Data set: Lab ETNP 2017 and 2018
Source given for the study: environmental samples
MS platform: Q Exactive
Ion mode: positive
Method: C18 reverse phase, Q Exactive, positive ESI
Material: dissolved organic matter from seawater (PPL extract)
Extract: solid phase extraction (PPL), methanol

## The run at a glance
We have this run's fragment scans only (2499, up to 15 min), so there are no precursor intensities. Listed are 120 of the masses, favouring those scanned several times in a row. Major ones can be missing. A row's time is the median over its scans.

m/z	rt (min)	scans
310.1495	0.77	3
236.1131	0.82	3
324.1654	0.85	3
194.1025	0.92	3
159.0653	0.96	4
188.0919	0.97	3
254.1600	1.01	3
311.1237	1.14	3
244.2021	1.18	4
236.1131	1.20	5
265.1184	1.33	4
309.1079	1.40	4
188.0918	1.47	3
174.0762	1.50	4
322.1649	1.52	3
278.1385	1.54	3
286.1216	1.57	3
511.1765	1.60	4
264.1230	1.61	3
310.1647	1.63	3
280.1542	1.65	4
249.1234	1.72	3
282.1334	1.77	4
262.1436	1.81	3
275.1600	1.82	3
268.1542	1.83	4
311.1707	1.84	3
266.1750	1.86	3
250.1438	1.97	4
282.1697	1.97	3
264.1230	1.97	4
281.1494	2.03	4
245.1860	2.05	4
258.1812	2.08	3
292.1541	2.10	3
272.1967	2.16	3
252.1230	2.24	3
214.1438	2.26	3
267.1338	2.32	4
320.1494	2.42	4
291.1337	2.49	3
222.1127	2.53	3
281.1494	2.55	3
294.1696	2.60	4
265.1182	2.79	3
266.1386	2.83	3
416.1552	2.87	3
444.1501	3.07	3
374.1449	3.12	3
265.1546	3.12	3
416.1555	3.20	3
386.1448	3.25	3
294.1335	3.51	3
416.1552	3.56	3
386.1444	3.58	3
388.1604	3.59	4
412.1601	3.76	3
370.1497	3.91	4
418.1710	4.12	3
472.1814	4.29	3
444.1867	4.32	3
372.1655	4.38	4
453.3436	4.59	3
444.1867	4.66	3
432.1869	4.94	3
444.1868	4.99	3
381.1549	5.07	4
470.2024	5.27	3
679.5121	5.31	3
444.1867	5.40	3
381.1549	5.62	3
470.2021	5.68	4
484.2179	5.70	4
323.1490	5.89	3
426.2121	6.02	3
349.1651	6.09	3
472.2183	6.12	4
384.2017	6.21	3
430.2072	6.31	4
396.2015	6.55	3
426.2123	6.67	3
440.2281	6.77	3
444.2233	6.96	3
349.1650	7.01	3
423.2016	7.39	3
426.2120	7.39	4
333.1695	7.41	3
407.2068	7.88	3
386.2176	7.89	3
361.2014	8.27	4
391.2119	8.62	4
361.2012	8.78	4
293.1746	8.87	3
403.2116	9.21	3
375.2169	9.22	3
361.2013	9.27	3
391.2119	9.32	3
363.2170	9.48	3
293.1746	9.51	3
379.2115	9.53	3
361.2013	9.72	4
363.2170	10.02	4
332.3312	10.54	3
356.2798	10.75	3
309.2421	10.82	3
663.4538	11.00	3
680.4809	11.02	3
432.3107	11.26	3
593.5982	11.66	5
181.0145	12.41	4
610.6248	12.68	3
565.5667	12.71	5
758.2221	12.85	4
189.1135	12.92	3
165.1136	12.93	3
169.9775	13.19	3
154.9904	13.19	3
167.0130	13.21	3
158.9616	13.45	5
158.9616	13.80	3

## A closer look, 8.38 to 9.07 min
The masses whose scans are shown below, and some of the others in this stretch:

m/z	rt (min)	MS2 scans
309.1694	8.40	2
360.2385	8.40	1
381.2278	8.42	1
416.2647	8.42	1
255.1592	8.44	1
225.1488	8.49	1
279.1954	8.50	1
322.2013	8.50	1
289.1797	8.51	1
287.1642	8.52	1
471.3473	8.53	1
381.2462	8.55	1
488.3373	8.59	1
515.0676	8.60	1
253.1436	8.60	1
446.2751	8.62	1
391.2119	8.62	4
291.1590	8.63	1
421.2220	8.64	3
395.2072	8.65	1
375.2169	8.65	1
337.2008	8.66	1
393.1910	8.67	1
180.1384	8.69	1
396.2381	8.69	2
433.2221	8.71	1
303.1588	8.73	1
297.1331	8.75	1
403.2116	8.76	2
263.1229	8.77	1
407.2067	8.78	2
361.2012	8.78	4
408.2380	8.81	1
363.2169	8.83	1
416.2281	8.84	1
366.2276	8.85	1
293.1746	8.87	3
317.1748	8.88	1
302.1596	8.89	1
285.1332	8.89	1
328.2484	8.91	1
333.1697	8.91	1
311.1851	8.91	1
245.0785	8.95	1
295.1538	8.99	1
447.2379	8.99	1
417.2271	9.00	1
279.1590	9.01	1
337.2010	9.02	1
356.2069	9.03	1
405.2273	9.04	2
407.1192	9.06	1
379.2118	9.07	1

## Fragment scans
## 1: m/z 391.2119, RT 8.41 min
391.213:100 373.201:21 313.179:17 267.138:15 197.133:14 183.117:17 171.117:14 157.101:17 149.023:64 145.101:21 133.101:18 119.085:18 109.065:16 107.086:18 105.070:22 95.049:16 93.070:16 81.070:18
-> The ion is C22H31O6+. A better scan would help confirm this.
Peak formulas, by exact mass: m/z 81.070 C6H9+ | m/z 93.070 C7H9+ | m/z 95.049 C6H7O+ | m/z 105.070 C8H9+ | m/z 107.086 C8H11+ | m/z 109.065 C7H9O+ | m/z 119.085 C9H11+ | m/z 149.023 C8H5O3+ | m/z 157.101 C12H13+ | m/z 171.117 C13H15+ | m/z 183.117 C14H15+ | m/z 197.133 C15H17+ | m/z 313.179 C20H25O3+ | m/z 373.201 C22H29O5+ | m/z 391.213 precursor

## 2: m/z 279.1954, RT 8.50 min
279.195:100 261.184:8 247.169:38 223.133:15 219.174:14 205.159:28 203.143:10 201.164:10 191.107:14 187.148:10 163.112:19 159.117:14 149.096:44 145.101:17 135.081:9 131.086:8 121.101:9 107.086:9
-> The ion is C17H27O3+.
Peak formulas, by exact mass: m/z 107.086 C8H11+ | m/z 121.101 C9H13+ | m/z 131.086 C10H11+ | m/z 135.081 C9H11O+ | m/z 149.096 C10H13O+ | m/z 159.117 C12H15+ | m/z 163.112 C11H15O+ | m/z 187.148 C14H19+ | m/z 191.107 C12H15O2+ | m/z 201.164 C15H21+ | m/z 203.143 C14H19O+ | m/z 205.159 C14H21O+ | m/z 219.174 C15H23O+ | m/z 223.133 C13H19O3+ | m/z 247.169 C16H23O2+ | m/z 261.184 C17H25O2+ | m/z 279.195 precursor

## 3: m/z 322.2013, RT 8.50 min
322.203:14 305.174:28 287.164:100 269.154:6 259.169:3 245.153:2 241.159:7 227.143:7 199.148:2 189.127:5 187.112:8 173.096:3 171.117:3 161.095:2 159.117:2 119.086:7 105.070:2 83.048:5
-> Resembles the [M+NH4]+ spectrum of Psilostachyin B (C=C1C(=O)OC2C1CCC(C)=C1CCC(=O)OC12C, m/z 280.1543); the precursor differs by +C3H6. Ion C18H28NO4+, neutral C18H24O4. The link is tentative.
Peak formulas, by exact mass: m/z 105.070 C8H9+ | m/z 119.086 C9H11+ | m/z 159.117 C12H15+ | m/z 161.095 C11H13O+ | m/z 171.117 C13H15+ | m/z 187.112 C13H15O+ | m/z 189.127 C13H17O+ | m/z 199.148 C15H19+ | m/z 227.143 C16H19O+ | m/z 241.159 C17H21O+ | m/z 245.153 C16H21O2+ | m/z 259.169 C17H23O2+ | m/z 269.154 C18H21O2+ | m/z 287.164 C18H23O3+ | m/z 305.174 C18H25O4+ | m/z 322.203 precursor

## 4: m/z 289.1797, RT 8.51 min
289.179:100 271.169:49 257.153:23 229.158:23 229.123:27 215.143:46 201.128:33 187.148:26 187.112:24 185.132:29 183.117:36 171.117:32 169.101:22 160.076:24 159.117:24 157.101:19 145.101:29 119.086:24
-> The ion is C18H25O3+.
Peak formulas, by exact mass: m/z 119.086 C9H11+ | m/z 157.101 C12H13+ | m/z 159.117 C12H15+ | m/z 169.101 C13H13+ | m/z 171.117 C13H15+ | m/z 183.117 C14H15+ | m/z 185.132 C14H17+ | m/z 187.112 C13H15O+ | m/z 187.148 C14H19+ | m/z 201.128 C14H17O+ | m/z 215.143 C15H19O+ | m/z 229.123 C15H17O2+ | m/z 229.158 C16H21O+ | m/z 257.153 C17H21O2+ | m/z 271.169 C18H23O2+ | m/z 289.179 precursor

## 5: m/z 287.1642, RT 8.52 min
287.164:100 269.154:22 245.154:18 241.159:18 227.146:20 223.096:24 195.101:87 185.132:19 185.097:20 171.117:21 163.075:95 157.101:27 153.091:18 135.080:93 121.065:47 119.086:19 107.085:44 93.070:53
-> The ion is C18H23O3+.
Peak formulas, by exact mass: m/z 93.070 C7H9+ | m/z 107.085 C8H11+ | m/z 119.086 C9H11+ | m/z 121.065 C8H9O+ | m/z 135.080 C9H11O+ | m/z 153.091 C9H13O2+ | m/z 157.101 C12H13+ | m/z 163.075 C10H11O2+ | m/z 171.117 C13H15+ | m/z 185.097 C13H13O+ | m/z 185.132 C14H17+ | m/z 195.101 C11H15O3+ | m/z 241.159 C17H21O+ | m/z 245.154 C16H21O2+ | m/z 269.154 C18H21O2+ | m/z 287.164 precursor

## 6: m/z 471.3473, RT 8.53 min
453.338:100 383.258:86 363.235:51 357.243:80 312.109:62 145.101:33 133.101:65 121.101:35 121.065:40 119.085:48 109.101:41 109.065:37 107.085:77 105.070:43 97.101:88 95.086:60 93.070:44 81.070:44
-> The ion is C30H47O4+.
Peak formulas, by exact mass: m/z 81.070 C6H9+ | m/z 93.070 C7H9+ | m/z 95.086 C7H11+ | m/z 97.101 C7H13+ | m/z 105.070 C8H9+ | m/z 107.085 C8H11+ | m/z 109.065 C7H9O+ | m/z 109.101 C8H13+ | m/z 119.085 C9H11+ | m/z 121.065 C8H9O+ | m/z 121.101 C9H13+ | m/z 357.243 C23H33O3+ | m/z 383.258 C25H35O3+ | m/z 453.338 C30H45O3+

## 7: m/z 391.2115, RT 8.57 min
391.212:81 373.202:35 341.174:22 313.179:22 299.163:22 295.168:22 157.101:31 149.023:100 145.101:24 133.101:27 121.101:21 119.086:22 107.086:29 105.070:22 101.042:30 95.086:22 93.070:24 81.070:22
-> The ion is C22H31O6+.
Peak formulas, by exact mass: m/z 81.070 C6H9+ | m/z 93.070 C7H9+ | m/z 95.086 C7H11+ | m/z 105.070 C8H9+ | m/z 107.086 C8H11+ | m/z 119.086 C9H11+ | m/z 121.101 C9H13+ | m/z 149.023 C8H5O3+ | m/z 157.101 C12H13+ | m/z 295.168 C20H23O2+ | m/z 299.163 C19H23O3+ | m/z 313.179 C20H25O3+ | m/z 341.174 C21H25O4+ | m/z 373.202 C22H29O5+ | m/z 391.212 precursor

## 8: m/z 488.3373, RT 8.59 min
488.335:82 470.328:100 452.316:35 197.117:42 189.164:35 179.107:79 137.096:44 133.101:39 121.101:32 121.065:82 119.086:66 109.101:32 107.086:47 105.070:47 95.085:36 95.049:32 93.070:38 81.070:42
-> The ion is C29H46NO5+.
Peak formulas, by exact mass: m/z 81.070 C6H9+ | m/z 93.070 C7H9+ | m/z 95.049 C6H7O+ | m/z 95.085 C7H11+ | m/z 105.070 C8H9+ | m/z 107.086 C8H11+ | m/z 109.101 C8H13+ | m/z 119.086 C9H11+ | m/z 121.065 C8H9O+ | m/z 121.101 C9H13+ | m/z 137.096 C9H13O+ | m/z 179.107 C11H15O2+ | m/z 189.164 C14H21+ | m/z 197.117 C11H17O3+ | m/z 452.316 C29H42NO3+ | m/z 470.328 C29H44NO4+ | m/z 488.335 precursor

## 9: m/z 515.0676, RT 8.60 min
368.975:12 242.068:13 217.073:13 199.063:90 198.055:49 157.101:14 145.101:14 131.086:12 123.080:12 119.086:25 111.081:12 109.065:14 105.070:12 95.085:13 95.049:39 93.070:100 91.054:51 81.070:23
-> Fragments with one fitting formula: 157.101 C12H13+, 131.086 C10H11+, 123.080 C8H11O+, 119.086 C9H11+, 111.081 C7H11O+, 109.065 C7H9O+, 105.070 C8H9+, 95.085 C7H11+, 95.049 C6H7O+, 93.070 C7H9+, 91.054 C7H7+, 81.070 C6H9+. Commonly read as 91.054 (benzyl or tropylium), though other structures fit.

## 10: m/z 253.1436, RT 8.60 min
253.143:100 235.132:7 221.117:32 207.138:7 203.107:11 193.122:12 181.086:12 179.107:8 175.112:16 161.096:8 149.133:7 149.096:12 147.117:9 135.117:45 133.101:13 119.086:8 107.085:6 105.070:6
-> C14H21O4+; most likely C14H20O4 as [M+H]+. No structure assigned.
Peak formulas, by exact mass: m/z 105.070 C8H9+ | m/z 107.085 C8H11+ | m/z 119.086 C9H11+ | m/z 135.117 C10H15+ | m/z 147.117 C11H15+ | m/z 149.096 C10H13O+ | m/z 149.133 C11H17+ | m/z 161.096 C11H13O+ | m/z 175.112 C12H15O+ | m/z 179.107 C11H15O2+ | m/z 181.086 C10H13O3+ | m/z 193.122 C12H17O2+ | m/z 203.107 C13H15O2+ | m/z 207.138 C13H19O2+ | m/z 221.117 C13H17O3+ | m/z 253.143 precursor

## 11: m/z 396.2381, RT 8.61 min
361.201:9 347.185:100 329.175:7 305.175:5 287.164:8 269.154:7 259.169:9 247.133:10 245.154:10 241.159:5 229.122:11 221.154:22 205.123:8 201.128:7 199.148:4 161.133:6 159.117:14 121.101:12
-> C21H34NO6+; most likely C21H30O6 as [M+NH4]+. No structure assigned.
Peak formulas, by exact mass: m/z 121.101 C9H13+ | m/z 159.117 C12H15+ | m/z 161.133 C12H17+ | m/z 199.148 C15H19+ | m/z 201.128 C14H17O+ | m/z 205.123 C13H17O2+ | m/z 221.154 C14H21O2+ | m/z 245.154 C16H21O2+ | m/z 247.133 C15H19O3+ | m/z 259.169 C17H23O2+ | m/z 269.154 C18H21O2+ | m/z 287.164 C18H23O3+ | m/z 305.175 C18H25O4+ | m/z 329.175 C20H25O4+ | m/z 347.185 C20H27O5+ | m/z 361.201 C21H29O5+

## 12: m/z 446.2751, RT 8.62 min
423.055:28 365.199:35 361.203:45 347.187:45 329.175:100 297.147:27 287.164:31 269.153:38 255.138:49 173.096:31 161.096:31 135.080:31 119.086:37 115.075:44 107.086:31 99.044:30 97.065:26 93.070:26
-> C22H40NO8+; most likely C22H36O8 as [M+NH4]+. No structure assigned. A better scan would help confirm this.
Peak formulas, by exact mass: m/z 93.070 C7H9+ | m/z 97.065 C6H9O+ | m/z 99.044 C5H7O2+ | m/z 107.086 C8H11+ | m/z 115.075 C6H11O2+ | m/z 119.086 C9H11+ | m/z 135.080 C9H11O+ | m/z 161.096 C11H13O+ | m/z 173.096 C12H13O+ | m/z 329.175 C20H25O4+
Chance of each structure for C22H36O8 [M+NH4]+: COC1OC(OC)C(O)(CCC2(O)C(C)CC3OC(=O)C4(C)CCCC2(C)C34)C1O 13% | COC1OC(OC)C(O)(CCC2(C)C(C)CC(O)C3(C)C(C(=O)O)=CCCC23)C1O 8% | something else 79%

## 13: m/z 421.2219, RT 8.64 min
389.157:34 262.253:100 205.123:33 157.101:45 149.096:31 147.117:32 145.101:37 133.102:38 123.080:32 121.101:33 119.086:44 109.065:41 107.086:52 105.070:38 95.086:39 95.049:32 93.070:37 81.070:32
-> Fragments with one fitting formula: 157.101 C12H13+, 149.096 C10H13O+, 147.117 C11H15+, 123.080 C8H11O+, 121.101 C9H13+, 119.086 C9H11+, 109.065 C7H9O+, 107.086 C8H11+, 105.070 C8H9+, 95.086 C7H11+, 95.049 C6H7O+, 93.070 C7H9+, 81.070 C6H9+.

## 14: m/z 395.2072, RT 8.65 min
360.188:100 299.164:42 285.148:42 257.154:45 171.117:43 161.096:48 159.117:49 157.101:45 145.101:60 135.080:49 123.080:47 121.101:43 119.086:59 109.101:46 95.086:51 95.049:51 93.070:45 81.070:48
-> The ion is C21H31O7+. Another ion of the same compound would help confirm this.
Peak formulas, by exact mass: m/z 81.070 C6H9+ | m/z 93.070 C7H9+ | m/z 95.049 C6H7O+ | m/z 95.086 C7H11+ | m/z 109.101 C8H13+ | m/z 119.086 C9H11+ | m/z 121.101 C9H13+ | m/z 123.080 C8H11O+ | m/z 135.080 C9H11O+ | m/z 157.101 C12H13+ | m/z 159.117 C12H15+ | m/z 161.096 C11H13O+ | m/z 171.117 C13H15+ | m/z 257.154 C17H21O2+ | m/z 285.148 C18H21O3+ | m/z 299.164 C19H23O3+

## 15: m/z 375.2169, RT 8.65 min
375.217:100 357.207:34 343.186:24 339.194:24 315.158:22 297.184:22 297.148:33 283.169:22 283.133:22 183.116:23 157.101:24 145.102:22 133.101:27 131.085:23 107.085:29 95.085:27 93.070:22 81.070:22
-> The ion is C22H31O5+.
Peak formulas, by exact mass: m/z 81.070 C6H9+ | m/z 93.070 C7H9+ | m/z 95.085 C7H11+ | m/z 107.085 C8H11+ | m/z 131.085 C10H11+ | m/z 157.101 C12H13+ | m/z 183.116 C14H15+ | m/z 283.169 C19H23O2+ | m/z 297.148 C19H21O3+ | m/z 297.184 C20H25O2+ | m/z 315.158 C19H23O4+ | m/z 357.207 C22H29O4+ | m/z 375.217 precursor

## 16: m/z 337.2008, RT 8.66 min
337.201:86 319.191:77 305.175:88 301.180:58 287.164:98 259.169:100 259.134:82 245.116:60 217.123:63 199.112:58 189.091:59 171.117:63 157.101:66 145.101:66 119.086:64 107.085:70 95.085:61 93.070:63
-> The ion is C19H29O5+.
Peak formulas, by exact mass: m/z 93.070 C7H9+ | m/z 95.085 C7H11+ | m/z 107.085 C8H11+ | m/z 119.086 C9H11+ | m/z 157.101 C12H13+ | m/z 171.117 C13H15+ | m/z 189.091 C12H13O2+ | m/z 217.123 C14H17O2+ | m/z 259.134 C16H19O3+ | m/z 259.169 C17H23O2+ | m/z 287.164 C18H23O3+ | m/z 301.180 C19H25O3+ | m/z 305.175 C18H25O4+ | m/z 319.191 C19H27O4+ | m/z 337.201 precursor

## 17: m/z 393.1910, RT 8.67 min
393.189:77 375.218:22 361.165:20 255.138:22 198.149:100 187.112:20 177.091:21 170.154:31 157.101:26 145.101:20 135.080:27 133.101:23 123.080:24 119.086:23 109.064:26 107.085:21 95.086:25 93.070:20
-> C21H29O7+; most likely C21H28O7 as [M+H]+. No structure assigned. A better scan would help confirm this.
Peak formulas, by exact mass: m/z 93.070 C7H9+ | m/z 95.086 C7H11+ | m/z 107.085 C8H11+ | m/z 109.064 C7H9O+ | m/z 119.086 C9H11+ | m/z 123.080 C8H11O+ | m/z 135.080 C9H11O+ | m/z 157.101 C12H13+ | m/z 177.091 C11H13O2+ | m/z 187.112 C13H15O+ | m/z 255.138 C17H19O2+ | m/z 361.165 C20H25O6+ | m/z 393.189 precursor

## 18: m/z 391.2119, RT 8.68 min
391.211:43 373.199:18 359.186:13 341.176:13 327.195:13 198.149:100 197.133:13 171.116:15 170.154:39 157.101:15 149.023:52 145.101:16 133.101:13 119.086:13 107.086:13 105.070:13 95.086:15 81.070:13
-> C22H31O6+; most likely C22H30O6 as [M+H]+. No structure assigned.
Peak formulas, by exact mass: m/z 81.070 C6H9+ | m/z 95.086 C7H11+ | m/z 105.070 C8H9+ | m/z 107.086 C8H11+ | m/z 119.086 C9H11+ | m/z 149.023 C8H5O3+ | m/z 157.101 C12H13+ | m/z 171.116 C13H15+ | m/z 197.133 C15H17+ | m/z 327.195 C21H27O3+ | m/z 341.176 C21H25O4+ | m/z 359.186 C21H27O5+ | m/z 373.199 C22H29O5+ | m/z 391.211 precursor

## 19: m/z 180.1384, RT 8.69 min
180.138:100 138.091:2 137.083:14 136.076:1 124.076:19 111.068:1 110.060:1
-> The ion is C11H18NO+.
Peak formulas, by exact mass: m/z 110.060 C6H8NO+ | m/z 124.076 C7H10NO+ | m/z 137.083 C8H11NO+• | m/z 138.091 C8H12NO+ | m/z 180.138 precursor

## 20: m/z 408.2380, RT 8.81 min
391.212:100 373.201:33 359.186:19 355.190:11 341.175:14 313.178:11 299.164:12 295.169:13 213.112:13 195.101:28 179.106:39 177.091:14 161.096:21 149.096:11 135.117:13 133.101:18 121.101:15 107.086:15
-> C22H34NO6+; most likely C22H30O6 as [M+NH4]+. No structure assigned.
Peak formulas, by exact mass: m/z 107.086 C8H11+ | m/z 121.101 C9H13+ | m/z 135.117 C10H15+ | m/z 149.096 C10H13O+ | m/z 161.096 C11H13O+ | m/z 177.091 C11H13O2+ | m/z 179.106 C11H15O2+ | m/z 195.101 C11H15O3+ | m/z 213.112 C11H17O4+ | m/z 295.169 C20H23O2+ | m/z 299.164 C19H23O3+ | m/z 341.175 C21H25O4+ | m/z 355.190 C22H27O4+ | m/z 359.186 C21H27O5+ | m/z 373.201 C22H29O5+ | m/z 391.212 C22H31O6+
Chance of each structure for C22H30O6 [M+NH4]+: Neoquassin, COC1=CC(C)C2CC3OC(O)CC4C(C)=C(OC)C(=O)C(C2(C)C1=O)C34C 11% | something else 89%

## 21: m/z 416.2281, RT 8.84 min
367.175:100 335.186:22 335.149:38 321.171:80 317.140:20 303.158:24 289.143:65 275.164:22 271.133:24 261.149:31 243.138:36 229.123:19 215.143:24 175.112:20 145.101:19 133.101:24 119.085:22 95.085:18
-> C20H34NO8+; most likely C20H30O8 as [M+NH4]+. No structure assigned.
Peak formulas, by exact mass: m/z 95.085 C7H11+ | m/z 119.085 C9H11+ | m/z 175.112 C12H15O+ | m/z 215.143 C15H19O+ | m/z 271.133 C17H19O3+ | m/z 275.164 C17H23O3+ | m/z 289.143 C17H21O4+ | m/z 303.158 C18H23O4+ | m/z 321.171 C18H25O5+ | m/z 335.149 C18H23O6+ | m/z 335.186 C19H27O5+ | m/z 367.175 C19H27O7+

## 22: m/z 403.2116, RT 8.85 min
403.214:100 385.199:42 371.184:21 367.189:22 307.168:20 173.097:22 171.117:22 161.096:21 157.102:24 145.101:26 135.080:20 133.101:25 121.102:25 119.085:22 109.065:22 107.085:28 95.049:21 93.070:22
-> The ion is C23H31O6+.
Peak formulas, by exact mass: m/z 93.070 C7H9+ | m/z 95.049 C6H7O+ | m/z 107.085 C8H11+ | m/z 109.065 C7H9O+ | m/z 119.085 C9H11+ | m/z 121.102 C9H13+ | m/z 135.080 C9H11O+ | m/z 157.102 C12H13+ | m/z 161.096 C11H13O+ | m/z 171.117 C13H15+ | m/z 173.097 C12H13O+ | m/z 307.168 C21H23O2+ | m/z 371.184 C22H27O5+ | m/z 403.214 precursor

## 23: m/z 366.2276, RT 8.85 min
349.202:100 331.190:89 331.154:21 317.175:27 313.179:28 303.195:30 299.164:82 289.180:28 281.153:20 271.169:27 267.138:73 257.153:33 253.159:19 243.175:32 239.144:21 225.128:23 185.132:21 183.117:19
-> C20H32NO5+; most likely C20H28O5 as [M+NH4]+. No structure assigned.
Peak formulas, by exact mass: m/z 183.117 C14H15+ | m/z 185.132 C14H17+ | m/z 239.144 C17H19O+ | m/z 243.175 C17H23O+ | m/z 253.159 C18H21O+ | m/z 257.153 C17H21O2+ | m/z 267.138 C18H19O2+ | m/z 271.169 C18H23O2+ | m/z 281.153 C19H21O2+ | m/z 289.180 C18H25O3+ | m/z 299.164 C19H23O3+ | m/z 303.195 C19H27O3+ | m/z 313.179 C20H25O3+ | m/z 317.175 C19H25O4+ | m/z 331.190 C20H27O4+ | m/z 349.202 C20H29O5+

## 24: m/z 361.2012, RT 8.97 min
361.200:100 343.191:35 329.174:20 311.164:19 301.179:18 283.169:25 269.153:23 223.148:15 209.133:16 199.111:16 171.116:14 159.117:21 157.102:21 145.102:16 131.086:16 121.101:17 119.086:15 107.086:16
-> The ion is C21H29O5+.
Peak formulas, by exact mass: m/z 107.086 C8H11+ | m/z 119.086 C9H11+ | m/z 121.101 C9H13+ | m/z 131.086 C10H11+ | m/z 157.102 C12H13+ | m/z 159.117 C12H15+ | m/z 171.116 C13H15+ | m/z 199.111 C14H15O+ | m/z 209.133 C16H17+ | m/z 223.148 C17H19+ | m/z 269.153 C18H21O2+ | m/z 283.169 C19H23O2+ | m/z 301.179 C19H25O3+ | m/z 311.164 C20H23O3+ | m/z 329.174 C20H25O4+ | m/z 343.191 C21H27O4+ | m/z 361.200 precursor

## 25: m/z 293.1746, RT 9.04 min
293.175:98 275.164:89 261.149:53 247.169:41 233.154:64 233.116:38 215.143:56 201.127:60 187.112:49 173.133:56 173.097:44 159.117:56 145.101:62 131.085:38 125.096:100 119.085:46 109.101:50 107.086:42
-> The ion is C17H25O4+.
Peak formulas, by exact mass: m/z 107.086 C8H11+ | m/z 109.101 C8H13+ | m/z 119.085 C9H11+ | m/z 125.096 C8H13O+ | m/z 131.085 C10H11+ | m/z 159.117 C12H15+ | m/z 173.097 C12H13O+ | m/z 173.133 C13H17+ | m/z 187.112 C13H15O+ | m/z 201.127 C14H17O+ | m/z 215.143 C15H19O+ | m/z 233.154 C15H21O2+ | m/z 247.169 C16H23O2+ | m/z 261.149 C16H21O3+ | m/z 275.164 C17H23O3+ | m/z 293.175 precursor

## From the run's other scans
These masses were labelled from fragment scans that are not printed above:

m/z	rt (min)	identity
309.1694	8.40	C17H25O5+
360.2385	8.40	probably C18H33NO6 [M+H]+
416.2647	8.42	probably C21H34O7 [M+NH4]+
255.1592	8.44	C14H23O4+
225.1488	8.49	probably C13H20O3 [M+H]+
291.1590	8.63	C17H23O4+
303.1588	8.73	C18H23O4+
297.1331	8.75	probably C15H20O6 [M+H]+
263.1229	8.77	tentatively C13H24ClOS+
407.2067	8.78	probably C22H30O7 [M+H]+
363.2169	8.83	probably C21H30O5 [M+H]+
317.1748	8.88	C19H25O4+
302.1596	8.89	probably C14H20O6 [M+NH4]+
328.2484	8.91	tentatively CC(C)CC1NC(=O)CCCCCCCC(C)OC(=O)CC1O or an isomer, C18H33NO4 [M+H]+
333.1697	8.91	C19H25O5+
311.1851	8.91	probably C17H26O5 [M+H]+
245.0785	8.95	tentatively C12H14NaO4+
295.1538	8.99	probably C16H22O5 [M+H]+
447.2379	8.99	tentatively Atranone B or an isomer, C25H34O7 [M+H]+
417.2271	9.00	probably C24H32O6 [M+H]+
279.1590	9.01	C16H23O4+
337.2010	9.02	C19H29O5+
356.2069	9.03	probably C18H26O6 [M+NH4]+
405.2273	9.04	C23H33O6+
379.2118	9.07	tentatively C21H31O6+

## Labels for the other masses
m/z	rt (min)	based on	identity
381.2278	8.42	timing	probably [M+H-H2O]+ of the molecule that gives 416.2647 (C21H34O7)
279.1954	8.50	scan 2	C17H27O3+
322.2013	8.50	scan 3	probably C18H24O4 [M+NH4]+
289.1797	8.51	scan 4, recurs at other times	C18H25O3+ (perhaps background, or a peak's tail)
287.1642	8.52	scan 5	C18H23O3+
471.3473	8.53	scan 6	C30H47O4+
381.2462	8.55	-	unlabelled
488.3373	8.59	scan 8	C29H46NO5+
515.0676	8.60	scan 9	unlabelled
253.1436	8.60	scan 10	probably C14H20O4 [M+H]+
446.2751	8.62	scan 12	probably C22H36O8 [M+NH4]+
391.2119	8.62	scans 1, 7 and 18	probably C22H30O6 [M+H]+
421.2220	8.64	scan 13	unlabelled
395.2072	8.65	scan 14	probably C21H31O7+
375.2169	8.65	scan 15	C22H31O5+
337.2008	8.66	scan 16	C19H29O5+
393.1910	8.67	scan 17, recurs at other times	probably C21H28O7 [M+H]+ (perhaps background, or a peak's tail)
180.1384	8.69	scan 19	C11H18NO+
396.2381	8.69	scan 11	probably C21H30O6 [M+NH4]+
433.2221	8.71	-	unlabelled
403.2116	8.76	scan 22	C23H31O6+
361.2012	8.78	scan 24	C21H29O5+
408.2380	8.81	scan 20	probably C22H30O6 [M+NH4]+
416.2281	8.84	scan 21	probably C20H30O8 [M+NH4]+
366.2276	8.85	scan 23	probably C20H28O5 [M+NH4]+
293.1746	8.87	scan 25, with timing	probably [M+H-H2O]+ of the molecule that gives 311.1851 (C17H26O5)
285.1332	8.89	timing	probably [M+H]+ of the molecule that gives 302.1596 (C14H20O6)
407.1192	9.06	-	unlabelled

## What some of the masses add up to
- At 8.42 min, 2 masses probably come from one molecule, C21H34O7: 416.2647 [M+NH4]+ and 381.2278 [M+H-H2O]+.
- At 8.89 min, 2 masses probably come from one molecule, C14H20O6: 302.1596 [M+NH4]+ and 285.1332 [M+H]+.
- At 8.91 min, 2 masses probably come from one molecule, C17H26O5: 311.1851 [M+H]+ and 293.1746 [M+H-H2O]+.